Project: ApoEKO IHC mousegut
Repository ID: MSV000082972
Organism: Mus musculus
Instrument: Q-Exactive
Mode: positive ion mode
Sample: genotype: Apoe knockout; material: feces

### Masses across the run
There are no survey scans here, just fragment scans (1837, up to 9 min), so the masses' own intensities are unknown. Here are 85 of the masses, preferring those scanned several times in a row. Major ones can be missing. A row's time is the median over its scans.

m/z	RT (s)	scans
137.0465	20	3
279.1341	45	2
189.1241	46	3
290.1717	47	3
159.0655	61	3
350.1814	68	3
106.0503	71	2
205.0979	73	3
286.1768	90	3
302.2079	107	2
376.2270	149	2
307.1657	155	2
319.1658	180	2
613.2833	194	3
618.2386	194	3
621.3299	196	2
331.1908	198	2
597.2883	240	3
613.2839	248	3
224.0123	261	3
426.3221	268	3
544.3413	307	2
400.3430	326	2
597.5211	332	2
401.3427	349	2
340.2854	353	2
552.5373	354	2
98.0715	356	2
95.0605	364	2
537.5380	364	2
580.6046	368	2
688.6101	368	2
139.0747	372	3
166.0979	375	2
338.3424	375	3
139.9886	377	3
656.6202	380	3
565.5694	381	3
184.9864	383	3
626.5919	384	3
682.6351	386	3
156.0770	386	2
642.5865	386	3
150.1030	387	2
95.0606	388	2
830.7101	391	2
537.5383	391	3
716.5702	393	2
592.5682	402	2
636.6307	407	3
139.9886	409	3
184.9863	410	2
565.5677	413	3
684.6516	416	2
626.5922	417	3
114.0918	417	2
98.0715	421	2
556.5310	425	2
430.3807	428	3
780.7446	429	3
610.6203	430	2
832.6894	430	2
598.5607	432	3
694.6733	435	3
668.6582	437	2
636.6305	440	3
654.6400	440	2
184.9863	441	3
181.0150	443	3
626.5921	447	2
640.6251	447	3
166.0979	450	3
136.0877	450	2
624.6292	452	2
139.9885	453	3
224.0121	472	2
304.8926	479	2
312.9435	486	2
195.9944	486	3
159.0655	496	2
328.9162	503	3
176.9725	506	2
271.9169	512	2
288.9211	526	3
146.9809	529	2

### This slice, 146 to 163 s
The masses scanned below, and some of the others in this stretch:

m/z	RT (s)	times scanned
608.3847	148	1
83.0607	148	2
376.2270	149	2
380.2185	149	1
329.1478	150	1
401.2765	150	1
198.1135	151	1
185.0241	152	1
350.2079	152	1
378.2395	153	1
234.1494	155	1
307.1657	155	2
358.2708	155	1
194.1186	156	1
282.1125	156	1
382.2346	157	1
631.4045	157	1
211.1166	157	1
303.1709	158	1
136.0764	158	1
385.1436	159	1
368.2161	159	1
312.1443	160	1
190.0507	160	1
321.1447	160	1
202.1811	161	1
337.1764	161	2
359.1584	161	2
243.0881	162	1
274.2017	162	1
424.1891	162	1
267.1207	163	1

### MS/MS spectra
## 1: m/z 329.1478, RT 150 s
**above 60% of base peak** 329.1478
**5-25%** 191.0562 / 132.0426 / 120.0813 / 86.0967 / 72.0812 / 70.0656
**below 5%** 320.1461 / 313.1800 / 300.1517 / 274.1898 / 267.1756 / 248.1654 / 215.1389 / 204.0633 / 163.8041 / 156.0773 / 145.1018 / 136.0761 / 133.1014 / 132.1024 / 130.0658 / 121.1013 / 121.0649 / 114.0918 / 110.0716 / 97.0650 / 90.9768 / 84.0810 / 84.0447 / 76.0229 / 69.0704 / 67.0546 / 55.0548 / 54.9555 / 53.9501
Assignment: Tentative composition C16H22N2NaO4+.

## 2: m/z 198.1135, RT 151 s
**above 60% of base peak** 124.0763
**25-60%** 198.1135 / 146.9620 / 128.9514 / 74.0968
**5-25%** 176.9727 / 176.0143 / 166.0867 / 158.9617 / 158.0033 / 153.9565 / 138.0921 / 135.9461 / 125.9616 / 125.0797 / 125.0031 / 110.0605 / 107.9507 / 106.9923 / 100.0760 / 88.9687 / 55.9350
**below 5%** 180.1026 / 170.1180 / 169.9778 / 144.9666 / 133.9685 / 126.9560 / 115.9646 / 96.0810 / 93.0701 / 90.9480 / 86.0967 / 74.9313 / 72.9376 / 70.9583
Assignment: Mass differences fit CH4O to 166.0867, C2H4O2 to 138.0921. Fragment formulas: 138.0921 C8H12NO+, 124.0763 C7H10NO+, 74.0968 C4H12N+. C10H16NO3+; most likely C10H15NO3 as [M+H]+. No structure assigned.

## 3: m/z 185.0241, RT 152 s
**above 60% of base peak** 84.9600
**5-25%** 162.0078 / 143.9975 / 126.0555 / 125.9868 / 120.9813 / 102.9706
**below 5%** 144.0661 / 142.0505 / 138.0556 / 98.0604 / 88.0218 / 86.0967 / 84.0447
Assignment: Probably not a sample metabolite as such: calcium adduct ion, CaC5H9N2O3+.

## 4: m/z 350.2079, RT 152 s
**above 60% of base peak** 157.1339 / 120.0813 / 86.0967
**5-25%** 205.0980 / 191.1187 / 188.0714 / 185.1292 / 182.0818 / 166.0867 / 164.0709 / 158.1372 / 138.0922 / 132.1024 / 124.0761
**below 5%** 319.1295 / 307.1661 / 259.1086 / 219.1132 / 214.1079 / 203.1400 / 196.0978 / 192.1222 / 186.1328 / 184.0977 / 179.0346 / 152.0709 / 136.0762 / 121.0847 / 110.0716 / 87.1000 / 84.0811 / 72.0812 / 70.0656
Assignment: Peaks explained: 185.1292 C9H17N2O2+, 157.1339 C8H17N2O+, 120.0813 C8H10N+, 86.0967 C5H12N+. Tentatively Ala-Leu-Phe, CC(C)CC(NC(=O)C(C)N)C(=O)NC(Cc1ccccc1)C(=O)O or a related isomer (C18H27N3O4, [M+H]+). Class: Polypeptides.
Chance of each structure for C18H27N3O4 [M+H]+: Ala-Leu-Phe, CC(C)CC(NC(=O)C(C)N)C(=O)NC(Cc1ccccc1)C(=O)O 40%; Ala-Ile-Phe, CCC(C)C(NC(=O)C(C)N)C(=O)NC(Cc1ccccc1)C(=O)O 4%; Ala-Phe-Leu, CC(C)CC(NC(=O)C(Cc1ccccc1)NC(=O)C(C)N)C(=O)O 3%; not listed 53%

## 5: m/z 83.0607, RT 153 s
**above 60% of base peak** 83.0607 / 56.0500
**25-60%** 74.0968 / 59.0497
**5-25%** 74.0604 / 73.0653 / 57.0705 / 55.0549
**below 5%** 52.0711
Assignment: Mass differences fit HCN to 56.0500. Tentatively Fomepizole, Cc1cn[nH]c1 (C4H6N2, [M+H]+). Class: Azoles.
Chance of each structure for C4H6N2 [M+H]+: Fomepizole, Cc1cn[nH]c1 63%; 4-methylimidazole, Cc1cnc[nH]1 6%; not listed 31%

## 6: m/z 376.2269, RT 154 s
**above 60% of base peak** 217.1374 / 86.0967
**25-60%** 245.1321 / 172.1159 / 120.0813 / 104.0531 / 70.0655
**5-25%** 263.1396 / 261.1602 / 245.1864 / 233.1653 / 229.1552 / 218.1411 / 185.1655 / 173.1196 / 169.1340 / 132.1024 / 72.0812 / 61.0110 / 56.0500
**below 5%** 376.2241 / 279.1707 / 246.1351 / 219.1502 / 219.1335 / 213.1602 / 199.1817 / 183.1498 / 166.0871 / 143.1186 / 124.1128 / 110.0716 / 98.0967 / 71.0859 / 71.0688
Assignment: C17H34N3O4S+; most likely C17H33N3O4S as [M+H]+. No structure assigned. This scan alone may not settle the call.

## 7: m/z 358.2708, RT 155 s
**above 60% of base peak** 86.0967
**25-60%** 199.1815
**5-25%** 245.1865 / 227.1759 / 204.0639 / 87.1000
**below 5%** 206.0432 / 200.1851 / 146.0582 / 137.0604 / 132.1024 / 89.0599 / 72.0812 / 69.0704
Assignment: C18H36N3O4+; most likely C18H35N3O4 as [M+H]+. No structure assigned.
Chance of each structure for C18H35N3O4 [M+H]+: Leu-leu-leu, CC(C)CC(N)C(=O)NC(CC(C)C)C(=O)NC(CC(C)C)C(=O)O 15%; Ile-Ile-Ile, CCC(C)C(N)C(=O)NC(C(=O)NC(C(=O)O)C(C)CC)C(C)CC 4%; not listed 81%

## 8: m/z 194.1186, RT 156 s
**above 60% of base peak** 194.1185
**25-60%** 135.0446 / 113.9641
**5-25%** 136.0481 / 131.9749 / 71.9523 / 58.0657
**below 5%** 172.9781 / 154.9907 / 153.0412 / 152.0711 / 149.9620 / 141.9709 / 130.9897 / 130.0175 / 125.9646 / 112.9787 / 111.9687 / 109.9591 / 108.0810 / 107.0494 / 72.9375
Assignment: Mass differences fit C3H9N to 135.0446. Fragments: 135.0446 C8H7O2+, 58.0657 C3H8N+. C11H16NO2+; most likely C11H15NO2 as [M+H]+. No structure assigned.

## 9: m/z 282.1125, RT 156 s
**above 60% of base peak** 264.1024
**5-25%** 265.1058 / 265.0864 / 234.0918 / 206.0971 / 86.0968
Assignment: Mass differences fit H2O to 264.1024. Fragments: 264.1024 C17H14NO2+, 206.0971 C15H12N+. Likely Noroliveroline, OC1c2ccccc2-c2c3c(cc4c2C1NCC4)OCO3 (C17H15NO3, [M+H]+).
Chance of each structure for C17H15NO3 [M+H]+: Noroliveroline, OC1c2ccccc2-c2c3c(cc4c2C1NCC4)OCO3 72%; not listed 28%

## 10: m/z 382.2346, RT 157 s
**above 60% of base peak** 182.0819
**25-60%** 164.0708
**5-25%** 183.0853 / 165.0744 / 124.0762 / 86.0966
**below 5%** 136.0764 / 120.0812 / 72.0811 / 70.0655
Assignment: Tentative composition C19H32N3O5+. This ion alone may not settle the call.

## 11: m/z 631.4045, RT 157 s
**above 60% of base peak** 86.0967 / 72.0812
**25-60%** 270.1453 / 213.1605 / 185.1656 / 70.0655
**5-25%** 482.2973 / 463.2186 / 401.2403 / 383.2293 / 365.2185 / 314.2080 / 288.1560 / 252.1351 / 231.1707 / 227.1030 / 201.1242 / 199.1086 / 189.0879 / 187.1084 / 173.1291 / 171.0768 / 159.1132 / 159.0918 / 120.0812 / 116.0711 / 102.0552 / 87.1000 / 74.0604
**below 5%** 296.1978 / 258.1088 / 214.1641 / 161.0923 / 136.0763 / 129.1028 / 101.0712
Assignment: Fragments: 86.0967 C5H12N+, 72.0812 C4H10N+. Tentatively CC(C)CC(N)C(=O)NC(C(=O)NC(C(=O)NC(C(=O)NC(CO)C(=O)NC(CC(C)C)C(=O)O)C(C)C)C(C)O)C(C)C or a related isomer (C29H54N6O9, [M+H]+).

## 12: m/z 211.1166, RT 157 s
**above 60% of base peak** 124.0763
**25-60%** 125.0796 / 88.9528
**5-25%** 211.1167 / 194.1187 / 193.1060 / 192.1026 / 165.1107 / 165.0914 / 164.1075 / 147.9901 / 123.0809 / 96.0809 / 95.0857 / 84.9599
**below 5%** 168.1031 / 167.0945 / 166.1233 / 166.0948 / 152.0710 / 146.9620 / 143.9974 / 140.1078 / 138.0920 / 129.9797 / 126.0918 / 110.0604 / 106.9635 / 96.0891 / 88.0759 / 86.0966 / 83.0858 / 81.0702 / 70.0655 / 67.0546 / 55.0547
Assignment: Mass differences fit CH2O2 to 165.1107. C11H16NO3+; most likely C11H15NO3 as [M+H]+. No structure assigned. What was isolated is the M+1 isotope of that ion.

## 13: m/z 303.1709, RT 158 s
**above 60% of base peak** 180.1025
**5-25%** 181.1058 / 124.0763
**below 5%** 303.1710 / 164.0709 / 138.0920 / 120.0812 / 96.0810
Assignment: Peaks explained: 180.1025 C10H14NO2+, 138.0920 C8H12NO+, 124.0763 C7H10NO+. Tentative composition C17H23N2O3+.

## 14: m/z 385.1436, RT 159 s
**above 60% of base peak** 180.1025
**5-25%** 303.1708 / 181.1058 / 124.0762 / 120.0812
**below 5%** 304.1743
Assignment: Small ions: 124.0762 C7H10NO+, 120.0812 C8H10N+. Tentative formulas, best first: C17H25N2O6S+ 0.73. Top candidate: [M+H]+ of C17H24N2O6S.

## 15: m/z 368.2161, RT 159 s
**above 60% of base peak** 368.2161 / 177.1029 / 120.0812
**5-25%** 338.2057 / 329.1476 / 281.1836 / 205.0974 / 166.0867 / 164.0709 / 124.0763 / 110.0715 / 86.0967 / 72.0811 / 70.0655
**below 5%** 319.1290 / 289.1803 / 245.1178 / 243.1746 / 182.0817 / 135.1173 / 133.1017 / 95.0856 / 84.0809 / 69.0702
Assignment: Mass differences fit CH2O to 338.2057. Small ions: 124.0763 C7H10NO+, 120.0812 C8H10N+, 86.0967 C5H12N+, 72.0811 C4H10N+, 70.0655 C4H8N+. Often a marker: 120.0812 (phenylalanine immonium), 86.0967 (leucine or isoleucine immonium); isomers are possible.

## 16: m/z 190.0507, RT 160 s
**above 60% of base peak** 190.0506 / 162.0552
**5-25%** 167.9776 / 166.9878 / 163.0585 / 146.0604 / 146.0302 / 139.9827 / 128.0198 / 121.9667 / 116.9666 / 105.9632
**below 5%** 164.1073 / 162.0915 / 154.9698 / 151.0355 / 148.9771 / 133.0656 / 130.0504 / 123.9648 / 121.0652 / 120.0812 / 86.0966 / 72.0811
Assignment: Mass differences fit CO to 162.0552. Fragment formulas: 162.0552 C9H8NO2+, 146.0604 C9H8NO+. Likely Kynurenic acid, O=C(O)c1cc(=O)c2ccccc2[nH]1 (C10H7NO3, [M+H]+). Class: Quinolines and derivatives.
Chance of each structure for C10H7NO3 [M+H]+: Kynurenic acid, O=C(O)c1cc(=O)c2ccccc2[nH]1 74%; not listed 26%

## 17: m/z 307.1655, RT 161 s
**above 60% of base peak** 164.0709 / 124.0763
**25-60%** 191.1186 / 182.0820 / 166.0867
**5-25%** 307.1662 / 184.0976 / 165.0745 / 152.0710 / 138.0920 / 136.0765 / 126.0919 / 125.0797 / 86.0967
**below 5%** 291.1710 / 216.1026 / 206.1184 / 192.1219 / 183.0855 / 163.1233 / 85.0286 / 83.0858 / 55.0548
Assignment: Tentative composition C16H23N2O4+. This spectrum alone may not be enough to confirm it.

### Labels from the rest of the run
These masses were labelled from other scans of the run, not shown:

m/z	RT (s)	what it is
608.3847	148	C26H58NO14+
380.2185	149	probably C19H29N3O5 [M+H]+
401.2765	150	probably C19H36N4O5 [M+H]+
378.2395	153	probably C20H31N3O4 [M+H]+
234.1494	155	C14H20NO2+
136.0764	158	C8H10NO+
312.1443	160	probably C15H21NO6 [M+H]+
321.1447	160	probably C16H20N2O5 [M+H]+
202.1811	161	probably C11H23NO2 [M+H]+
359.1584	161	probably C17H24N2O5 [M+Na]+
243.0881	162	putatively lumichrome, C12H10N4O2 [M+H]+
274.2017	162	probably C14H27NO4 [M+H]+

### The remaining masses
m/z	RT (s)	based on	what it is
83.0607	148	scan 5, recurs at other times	tentatively Fomepizole, C4H6N2 [M+H]+ (perhaps background, or a peak's tail)
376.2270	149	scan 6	probably C17H33N3O4S [M+H]+
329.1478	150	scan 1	tentatively C16H22N2NaO4+
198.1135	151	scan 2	probably C10H15NO3 [M+H]+
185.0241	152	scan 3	probably a calcium adduct ion
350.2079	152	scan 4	tentatively Ala-Leu-Phe or an isomer, C18H27N3O4 [M+H]+
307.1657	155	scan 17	tentatively C16H23N2O4+
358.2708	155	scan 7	probably C18H35N3O4 [M+H]+
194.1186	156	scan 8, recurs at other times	probably C11H15NO2 [M+H]+ (perhaps background, or a peak's tail)
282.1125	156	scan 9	likely Noroliveroline, C17H15NO3 [M+H]+
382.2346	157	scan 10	tentatively C19H32N3O5+
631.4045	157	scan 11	tentatively CC(C)CC(N)C(=O)NC(C(=O)NC(C(=O)NC(C(=O)NC(CO)C(=O)NC(CC(C)C)C(=O)O)C(C)C)C(C)O)C(C)C or an isomer, C29H54N6O9 [M+H]+
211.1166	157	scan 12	perhaps an isotope peak of C11H16NO3+
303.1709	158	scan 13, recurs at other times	tentatively C17H23N2O3+ (perhaps background, or a peak's tail)
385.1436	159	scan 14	unassigned
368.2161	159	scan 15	unassigned
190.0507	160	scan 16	likely Kynurenic acid, C10H7NO3 [M+H]+
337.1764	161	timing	probably [M+H]+ of the molecule that gives 359.1584 (C17H24N2O5)
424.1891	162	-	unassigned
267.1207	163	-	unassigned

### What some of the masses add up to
- At 161 s, 2 masses probably come from one molecule, C17H24N2O5: 359.1584 [M+Na]+ and 337.1764 [M+H]+.